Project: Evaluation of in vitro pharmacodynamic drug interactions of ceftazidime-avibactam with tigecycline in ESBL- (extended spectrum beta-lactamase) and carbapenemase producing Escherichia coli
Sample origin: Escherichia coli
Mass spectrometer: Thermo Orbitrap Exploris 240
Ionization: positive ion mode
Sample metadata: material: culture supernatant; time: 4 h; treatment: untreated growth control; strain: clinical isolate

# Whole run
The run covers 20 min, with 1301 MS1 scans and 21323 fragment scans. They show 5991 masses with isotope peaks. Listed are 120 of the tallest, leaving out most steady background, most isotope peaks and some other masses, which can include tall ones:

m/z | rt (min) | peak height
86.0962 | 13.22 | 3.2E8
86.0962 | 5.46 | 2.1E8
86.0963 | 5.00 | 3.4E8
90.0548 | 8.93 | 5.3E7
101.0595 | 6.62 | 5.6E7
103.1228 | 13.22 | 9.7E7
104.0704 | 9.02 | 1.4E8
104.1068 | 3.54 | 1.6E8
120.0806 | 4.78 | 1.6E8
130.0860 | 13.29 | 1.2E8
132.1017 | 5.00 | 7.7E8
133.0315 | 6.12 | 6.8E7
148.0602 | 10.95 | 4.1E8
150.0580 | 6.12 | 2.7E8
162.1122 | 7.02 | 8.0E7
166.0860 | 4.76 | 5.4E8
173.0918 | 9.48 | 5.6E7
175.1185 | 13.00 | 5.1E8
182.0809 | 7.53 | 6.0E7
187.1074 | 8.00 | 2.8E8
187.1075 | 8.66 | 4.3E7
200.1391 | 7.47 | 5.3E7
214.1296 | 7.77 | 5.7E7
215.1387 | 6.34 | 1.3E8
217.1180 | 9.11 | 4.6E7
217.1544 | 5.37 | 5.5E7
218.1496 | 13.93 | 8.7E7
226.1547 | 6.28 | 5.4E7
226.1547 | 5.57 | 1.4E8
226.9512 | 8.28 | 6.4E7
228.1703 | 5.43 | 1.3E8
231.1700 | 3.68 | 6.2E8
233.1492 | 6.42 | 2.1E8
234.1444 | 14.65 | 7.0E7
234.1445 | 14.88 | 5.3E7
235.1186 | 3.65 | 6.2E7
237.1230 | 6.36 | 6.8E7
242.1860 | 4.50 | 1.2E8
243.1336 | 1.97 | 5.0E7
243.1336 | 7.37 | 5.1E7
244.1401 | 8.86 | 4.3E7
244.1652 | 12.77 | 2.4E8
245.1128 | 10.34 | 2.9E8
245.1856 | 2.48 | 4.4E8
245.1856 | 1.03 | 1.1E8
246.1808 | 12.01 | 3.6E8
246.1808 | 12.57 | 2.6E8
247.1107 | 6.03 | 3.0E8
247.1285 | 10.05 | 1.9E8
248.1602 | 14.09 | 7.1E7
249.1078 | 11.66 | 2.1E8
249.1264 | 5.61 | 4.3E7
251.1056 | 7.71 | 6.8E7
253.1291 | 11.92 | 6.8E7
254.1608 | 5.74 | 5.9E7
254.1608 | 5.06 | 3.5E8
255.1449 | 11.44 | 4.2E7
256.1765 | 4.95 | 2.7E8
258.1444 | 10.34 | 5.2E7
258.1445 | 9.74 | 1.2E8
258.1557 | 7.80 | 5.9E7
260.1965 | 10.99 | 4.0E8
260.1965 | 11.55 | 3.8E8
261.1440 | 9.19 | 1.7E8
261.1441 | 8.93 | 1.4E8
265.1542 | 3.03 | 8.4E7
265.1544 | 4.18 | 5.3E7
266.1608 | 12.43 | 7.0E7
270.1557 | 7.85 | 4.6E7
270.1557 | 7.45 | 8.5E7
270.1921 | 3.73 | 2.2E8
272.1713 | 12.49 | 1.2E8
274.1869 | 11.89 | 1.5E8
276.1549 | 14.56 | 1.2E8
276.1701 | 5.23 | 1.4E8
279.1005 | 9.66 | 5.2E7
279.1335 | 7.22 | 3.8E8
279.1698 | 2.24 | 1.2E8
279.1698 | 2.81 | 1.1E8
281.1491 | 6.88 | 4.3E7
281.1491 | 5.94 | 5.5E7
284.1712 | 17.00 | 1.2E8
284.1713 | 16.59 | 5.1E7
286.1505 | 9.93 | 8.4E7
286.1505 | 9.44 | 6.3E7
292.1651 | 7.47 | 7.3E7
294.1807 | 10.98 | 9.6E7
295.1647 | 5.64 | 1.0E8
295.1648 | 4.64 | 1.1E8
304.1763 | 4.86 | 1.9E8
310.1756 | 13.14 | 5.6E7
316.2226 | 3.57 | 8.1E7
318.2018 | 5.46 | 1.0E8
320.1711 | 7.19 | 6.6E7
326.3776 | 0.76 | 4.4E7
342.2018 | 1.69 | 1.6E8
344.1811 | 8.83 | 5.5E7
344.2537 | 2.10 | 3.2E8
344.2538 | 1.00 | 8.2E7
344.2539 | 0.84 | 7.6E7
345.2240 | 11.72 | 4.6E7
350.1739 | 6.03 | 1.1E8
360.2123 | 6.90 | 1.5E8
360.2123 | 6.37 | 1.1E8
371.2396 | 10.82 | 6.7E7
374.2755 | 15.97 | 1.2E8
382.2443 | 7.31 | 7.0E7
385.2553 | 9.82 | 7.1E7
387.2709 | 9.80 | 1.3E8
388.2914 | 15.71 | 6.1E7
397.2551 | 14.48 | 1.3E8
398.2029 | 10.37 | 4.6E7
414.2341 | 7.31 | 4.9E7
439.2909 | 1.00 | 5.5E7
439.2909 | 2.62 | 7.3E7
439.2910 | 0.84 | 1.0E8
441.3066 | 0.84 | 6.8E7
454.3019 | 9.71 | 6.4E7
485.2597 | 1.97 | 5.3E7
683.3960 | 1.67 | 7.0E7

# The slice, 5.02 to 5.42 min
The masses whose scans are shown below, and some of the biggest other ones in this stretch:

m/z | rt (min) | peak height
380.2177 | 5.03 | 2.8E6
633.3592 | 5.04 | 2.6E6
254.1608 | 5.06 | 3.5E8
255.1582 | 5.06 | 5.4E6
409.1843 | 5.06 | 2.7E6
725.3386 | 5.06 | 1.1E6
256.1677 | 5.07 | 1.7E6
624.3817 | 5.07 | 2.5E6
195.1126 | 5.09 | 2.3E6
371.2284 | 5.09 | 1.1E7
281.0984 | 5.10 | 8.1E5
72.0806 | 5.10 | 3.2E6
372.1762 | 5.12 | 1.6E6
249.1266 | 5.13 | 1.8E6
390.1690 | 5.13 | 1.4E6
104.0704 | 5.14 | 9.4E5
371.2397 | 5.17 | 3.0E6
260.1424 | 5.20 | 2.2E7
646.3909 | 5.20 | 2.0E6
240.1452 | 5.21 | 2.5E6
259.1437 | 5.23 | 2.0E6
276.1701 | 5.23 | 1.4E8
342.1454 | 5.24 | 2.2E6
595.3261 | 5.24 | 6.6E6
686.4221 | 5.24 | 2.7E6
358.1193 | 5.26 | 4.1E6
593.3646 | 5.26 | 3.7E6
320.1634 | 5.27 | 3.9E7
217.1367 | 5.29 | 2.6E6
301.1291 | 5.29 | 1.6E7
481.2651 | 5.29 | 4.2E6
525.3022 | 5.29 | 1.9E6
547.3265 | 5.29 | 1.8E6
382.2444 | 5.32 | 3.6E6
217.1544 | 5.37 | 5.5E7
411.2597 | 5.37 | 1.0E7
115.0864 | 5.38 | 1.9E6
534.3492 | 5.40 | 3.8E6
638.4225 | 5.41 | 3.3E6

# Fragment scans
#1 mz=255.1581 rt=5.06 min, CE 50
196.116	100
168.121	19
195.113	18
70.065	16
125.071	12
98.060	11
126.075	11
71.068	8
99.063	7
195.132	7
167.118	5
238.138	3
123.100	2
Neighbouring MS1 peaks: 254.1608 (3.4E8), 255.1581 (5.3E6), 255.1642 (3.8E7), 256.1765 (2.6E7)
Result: Low-mass fragments fit 70.065 C4H8N+. Commonly read as 70.065 (proline immonium), though other structures fit. No confident formula. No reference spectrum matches. The spectrum may be mixed.

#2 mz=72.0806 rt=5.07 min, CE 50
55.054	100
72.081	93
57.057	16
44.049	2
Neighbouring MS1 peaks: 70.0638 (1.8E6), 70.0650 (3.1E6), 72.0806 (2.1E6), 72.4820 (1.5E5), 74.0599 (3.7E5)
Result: The ion is C4H10N+.
Peak assignments: m/z 55.054 C4H7+ | m/z 72.081 precursor

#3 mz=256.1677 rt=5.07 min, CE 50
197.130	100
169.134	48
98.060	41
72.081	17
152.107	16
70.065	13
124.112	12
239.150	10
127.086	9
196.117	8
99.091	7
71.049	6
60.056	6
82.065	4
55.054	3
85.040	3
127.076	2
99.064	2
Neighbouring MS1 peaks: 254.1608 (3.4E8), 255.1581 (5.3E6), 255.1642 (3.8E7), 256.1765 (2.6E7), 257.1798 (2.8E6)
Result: Low-mass fragments fit 169.134 C9H17N2O+, 152.107 C9H14NO+, 124.112 C8H14N+, 98.060 C5H8NO+, 72.081 C4H10N+, 71.049 C4H7O+, 70.065 C4H8N+. No confident formula. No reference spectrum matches. The spectrum may be mixed.

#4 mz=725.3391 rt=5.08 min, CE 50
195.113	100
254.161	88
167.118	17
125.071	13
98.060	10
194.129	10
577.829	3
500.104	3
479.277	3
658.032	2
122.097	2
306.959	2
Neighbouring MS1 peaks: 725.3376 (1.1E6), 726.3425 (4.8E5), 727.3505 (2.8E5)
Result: Low-mass fragments fit 167.118 C9H15N2O+, 125.071 C6H9N2O+, 98.060 C5H8NO+. No confident formula. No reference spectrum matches.

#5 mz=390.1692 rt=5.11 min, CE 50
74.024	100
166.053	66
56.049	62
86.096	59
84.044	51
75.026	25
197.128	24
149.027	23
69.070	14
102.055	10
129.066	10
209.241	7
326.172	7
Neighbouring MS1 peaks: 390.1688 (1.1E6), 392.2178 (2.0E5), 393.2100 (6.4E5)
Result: Ion C16H28N3O6S+, likely [M+H]+ of C16H27N3O6S; structure open. Likely class: Polypeptides.
Possible structures for C16H27N3O6S [M+H]+ (probability): CCC(C)C(NC(=O)C1CCC(=O)N1)C(=O)NC(CCS(C)=O)C(=O)O (in silico) (0.11) | CC(C)CC(NC(=O)C1CCC(=O)N1)C(=O)NC(CCS(C)=O)C(=O)O (in silico) (0.03) | not listed (0.86)
Peak assignments: m/z 56.049 C3H6N+ | m/z 69.070 C5H9+ | m/z 74.024 C2H4NO2+ | m/z 84.044 C4H6NO+ | m/z 86.096 C5H12N+ | m/z 102.055 C4H8NO2+ | m/z 129.066 C5H9N2O2+ | m/z 149.027 C5H9O3S+ | m/z 166.053 C5H12NO3S+ | m/z 197.128 C10H17N2O2+

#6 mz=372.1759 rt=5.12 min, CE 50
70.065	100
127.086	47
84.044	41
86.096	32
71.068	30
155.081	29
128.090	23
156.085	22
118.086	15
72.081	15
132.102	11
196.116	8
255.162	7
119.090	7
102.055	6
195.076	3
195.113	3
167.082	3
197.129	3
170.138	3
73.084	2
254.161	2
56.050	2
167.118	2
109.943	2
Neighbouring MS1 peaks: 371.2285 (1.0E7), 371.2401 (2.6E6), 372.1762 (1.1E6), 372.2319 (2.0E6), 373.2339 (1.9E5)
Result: Best ion formula, uncertain: C16H26N3O7+. The spectrum may be mixed.
Peak assignments: m/z 70.065 C4H8N+ | m/z 72.081 C4H10N+ | m/z 84.044 C4H6NO+ | m/z 86.096 C5H12N+ | m/z 102.055 C4H8NO2+ | m/z 118.086 C5H12NO2+ | m/z 127.086 C6H11N2O+ | m/z 132.102 C6H14NO2+ | m/z 155.081 C7H11N2O2+

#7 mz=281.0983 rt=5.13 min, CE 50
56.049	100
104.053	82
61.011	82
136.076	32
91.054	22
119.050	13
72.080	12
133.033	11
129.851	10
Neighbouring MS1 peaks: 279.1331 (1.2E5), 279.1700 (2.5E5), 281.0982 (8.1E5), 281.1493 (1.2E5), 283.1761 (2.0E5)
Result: Likely H-met-met-oh, CSCCC(N)C(=O)NC(CCSC)C(=O)O or a close isomer (C10H20N2O3S2, [M+H]+). Likely class: Carboxylic acids and derivatives.
Peak assignments: m/z 56.049 C3H6N+ | m/z 61.011 C2H5S+ | m/z 72.080 C4H10N+ | m/z 91.054 C7H7+ | m/z 104.053 C4H10NS+ | m/z 119.050 C8H7O+ | m/z 136.076 C8H10NO+

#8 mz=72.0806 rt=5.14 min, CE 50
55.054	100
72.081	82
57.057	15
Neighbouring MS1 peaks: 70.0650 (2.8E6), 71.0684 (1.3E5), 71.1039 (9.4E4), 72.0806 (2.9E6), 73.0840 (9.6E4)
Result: The ion is C4H10N+.
Peak assignments: m/z 55.054 C4H7+ | m/z 72.081 precursor

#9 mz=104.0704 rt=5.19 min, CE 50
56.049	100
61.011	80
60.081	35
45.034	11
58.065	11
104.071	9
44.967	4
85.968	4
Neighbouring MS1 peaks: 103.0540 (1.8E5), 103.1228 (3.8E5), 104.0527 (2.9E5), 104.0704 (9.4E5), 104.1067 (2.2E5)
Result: Ion C4H10NO2+, likely [M+H]+ of C4H9NO2; structure open.
Peak assignments: m/z 45.034 C2H5O+ | m/z 56.049 C3H6N+ | m/z 58.065 C3H8N+ | m/z 60.081 C3H10N+ | m/z 104.071 precursor

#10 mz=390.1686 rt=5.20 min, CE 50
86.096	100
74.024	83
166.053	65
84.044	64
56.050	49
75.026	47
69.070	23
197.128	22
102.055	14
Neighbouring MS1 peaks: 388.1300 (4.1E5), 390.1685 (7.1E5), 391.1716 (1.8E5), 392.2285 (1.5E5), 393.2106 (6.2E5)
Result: Ion C16H28N3O6S+, likely [M+H]+ of C16H27N3O6S; structure open. Likely class: Polypeptides.
Possible structures for C16H27N3O6S [M+H]+ (probability): CCC(C)C(NC(=O)C1CCC(=O)N1)C(=O)NC(CCS(C)=O)C(=O)O (in silico) (0.11) | CC(C)CC(NC(=O)C1CCC(=O)N1)C(=O)NC(CCS(C)=O)C(=O)O (in silico) (0.03) | not listed (0.86)
Peak assignments: m/z 56.050 C3H6N+ | m/z 69.070 C5H9+ | m/z 74.024 C2H4NO2+ | m/z 75.026 C3H7S+ | m/z 84.044 C4H6NO+ | m/z 86.096 C5H12N+ | m/z 102.055 C4H8NO2+ | m/z 166.053 C5H12NO3S+ | m/z 197.128 C10H17N2O2+

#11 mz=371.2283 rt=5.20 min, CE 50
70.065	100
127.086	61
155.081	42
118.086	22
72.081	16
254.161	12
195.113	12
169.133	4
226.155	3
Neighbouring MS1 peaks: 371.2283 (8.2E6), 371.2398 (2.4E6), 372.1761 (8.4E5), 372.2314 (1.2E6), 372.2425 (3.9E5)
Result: Ion C17H31N4O5+, likely [M+H]+ of C17H30N4O5; structure open. Likely class: Polypeptides.
Possible structures for C17H30N4O5 [M+H]+ (probability): CC(C)C(NC(=O)C(NC(=O)C1CCCN1C(=O)CN)C(C)C)C(=O)O (in silico) (0.22) | not listed (0.78)
Peak assignments: m/z 70.065 C4H8N+ | m/z 72.081 C4H10N+ | m/z 118.086 C5H12NO2+ | m/z 127.086 C6H11N2O+ | m/z 155.081 C7H11N2O2+ | m/z 195.113 C10H15N2O2+

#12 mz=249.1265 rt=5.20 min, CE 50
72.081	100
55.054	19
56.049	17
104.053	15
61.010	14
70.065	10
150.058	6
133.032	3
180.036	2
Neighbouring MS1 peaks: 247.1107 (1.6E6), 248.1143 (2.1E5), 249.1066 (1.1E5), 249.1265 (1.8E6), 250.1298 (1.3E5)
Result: [M+H]+ of C10H20N2O3S; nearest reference CSCCC(NC(=O)C(N)C(C)C)C(=O)O, or a close isomer. (Carboxylic acids and derivatives).
Peak assignments: m/z 55.054 C4H7+ | m/z 56.049 C3H6N+ | m/z 70.065 C4H8N+ | m/z 72.081 C4H10N+ | m/z 104.053 C4H10NS+ | m/z 133.032 C5H9O2S+ | m/z 150.058 C5H12NO2S+

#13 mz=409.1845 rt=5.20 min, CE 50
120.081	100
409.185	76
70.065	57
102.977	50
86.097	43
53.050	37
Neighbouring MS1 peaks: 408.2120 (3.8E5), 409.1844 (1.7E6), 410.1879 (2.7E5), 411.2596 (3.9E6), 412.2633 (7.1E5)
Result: Comes out with scan 11, and the two masses fit one molecule, C17H30N4O5, as [M+H]+ there and [M+K]+ here. So this ion is probably C17H30KN4O5+.
Peak assignments: m/z 70.065 C4H8N+ | m/z 86.097 C5H12N+ | m/z 120.081 C8H10N+ | m/z 409.185 precursor

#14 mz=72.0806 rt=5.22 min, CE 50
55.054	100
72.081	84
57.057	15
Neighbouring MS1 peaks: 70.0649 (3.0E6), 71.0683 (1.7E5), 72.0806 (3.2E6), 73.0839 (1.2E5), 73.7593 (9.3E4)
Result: The ion is C4H10N+.
Peak assignments: m/z 55.054 C4H7+ | m/z 72.081 precursor

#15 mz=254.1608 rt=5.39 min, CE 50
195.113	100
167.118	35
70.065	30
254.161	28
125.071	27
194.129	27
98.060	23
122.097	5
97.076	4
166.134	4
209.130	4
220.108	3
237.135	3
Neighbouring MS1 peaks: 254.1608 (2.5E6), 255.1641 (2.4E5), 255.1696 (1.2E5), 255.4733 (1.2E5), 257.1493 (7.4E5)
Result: Tentatively Verpacamide A, NC(N)=NCCCC1NC(=O)C2CCCN2C1=O or a related isomer (C11H19N5O2, [M+H]+). Likely class: Carboxylic acids and derivatives.
Peak assignments: m/z 70.065 C4H8N+ | m/z 97.076 C5H9N2+ | m/z 98.060 C5H8NO+ | m/z 122.097 C8H12N+ | m/z 125.071 C6H9N2O+ | m/z 167.118 C9H15N2O+ | m/z 194.129 C10H16N3O+ | m/z 195.113 C10H15N2O2+ | m/z 254.161 precursor

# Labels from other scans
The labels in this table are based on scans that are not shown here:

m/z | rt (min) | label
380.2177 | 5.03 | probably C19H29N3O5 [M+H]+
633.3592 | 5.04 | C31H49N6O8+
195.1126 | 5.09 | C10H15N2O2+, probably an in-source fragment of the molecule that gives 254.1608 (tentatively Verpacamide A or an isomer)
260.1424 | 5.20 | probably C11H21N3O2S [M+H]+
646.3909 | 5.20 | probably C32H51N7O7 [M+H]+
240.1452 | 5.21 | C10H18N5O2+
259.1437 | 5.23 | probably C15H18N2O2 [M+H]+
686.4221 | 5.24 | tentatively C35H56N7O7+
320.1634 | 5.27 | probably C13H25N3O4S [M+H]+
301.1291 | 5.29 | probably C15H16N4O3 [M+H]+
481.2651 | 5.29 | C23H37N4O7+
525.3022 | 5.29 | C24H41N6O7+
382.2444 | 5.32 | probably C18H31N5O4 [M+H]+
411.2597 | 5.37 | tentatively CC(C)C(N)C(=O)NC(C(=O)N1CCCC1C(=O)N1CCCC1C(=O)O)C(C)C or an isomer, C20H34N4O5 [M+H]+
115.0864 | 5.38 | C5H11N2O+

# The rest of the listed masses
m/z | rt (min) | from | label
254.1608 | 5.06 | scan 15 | tentatively Verpacamide A or an isomer, C11H19N5O2 [M+H]+
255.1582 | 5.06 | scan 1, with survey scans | probably an isotope peak of 254.1608
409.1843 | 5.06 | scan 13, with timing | probably [M+K]+ of the molecule that gives 371.2284 (C17H30N4O5)
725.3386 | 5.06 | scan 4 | not assigned
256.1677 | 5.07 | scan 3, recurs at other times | not assigned (perhaps background, or a peak's tail)
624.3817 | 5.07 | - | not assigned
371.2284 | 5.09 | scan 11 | probably C17H30N4O5 [M+H]+
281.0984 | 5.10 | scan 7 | likely H-met-met-oh or an isomer, C10H20N2O3S2 [M+H]+
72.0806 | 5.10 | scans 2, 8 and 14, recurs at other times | C4H10N+ (perhaps background, or a peak's tail)
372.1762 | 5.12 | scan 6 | tentatively C16H26N3O7+ (the spectrum may be mixed)
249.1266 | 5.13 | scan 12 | tentatively CSCCC(NC(=O)C(N)C(C)C)C(=O)O or an isomer, C10H20N2O3S [M+H]+
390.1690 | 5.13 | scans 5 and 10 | probably C16H27N3O6S [M+H]+
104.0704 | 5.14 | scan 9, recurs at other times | probably C4H9NO2 [M+H]+ (perhaps background, or a peak's tail)
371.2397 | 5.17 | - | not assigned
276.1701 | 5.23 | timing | probably [M+NH4]+ of the molecule that gives 259.1437 (C15H18N2O2)
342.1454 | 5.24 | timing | probably [M+Na]+ of the molecule that gives 320.1634 (C13H25N3O4S)
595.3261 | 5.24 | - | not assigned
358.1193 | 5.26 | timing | probably [M+K]+ of the molecule that gives 320.1634 (C13H25N3O4S)
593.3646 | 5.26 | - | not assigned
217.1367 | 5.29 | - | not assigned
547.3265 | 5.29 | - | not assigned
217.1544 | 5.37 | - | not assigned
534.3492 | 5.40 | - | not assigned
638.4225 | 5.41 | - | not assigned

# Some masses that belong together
- At 5.06 min, 2 masses probably come from one molecule, tentatively Verpacamide A or an isomer (C11H19N5O2): 254.1608 [M+H]+ and 195.1126 fragment.
- At 5.09 min, 2 masses probably come from one molecule, C17H30N4O5: 371.2284 [M+H]+ and 409.1843 [M+K]+.
- At 5.23 min, 2 masses probably come from one molecule, C15H18N2O2: 259.1437 [M+H]+ and 276.1701 [M+NH4]+.
- At 5.27 min, 3 masses probably come from one molecule, C13H25N3O4S: 320.1634 [M+H]+, 342.1454 [M+Na]+ and 358.1193 [M+K]+.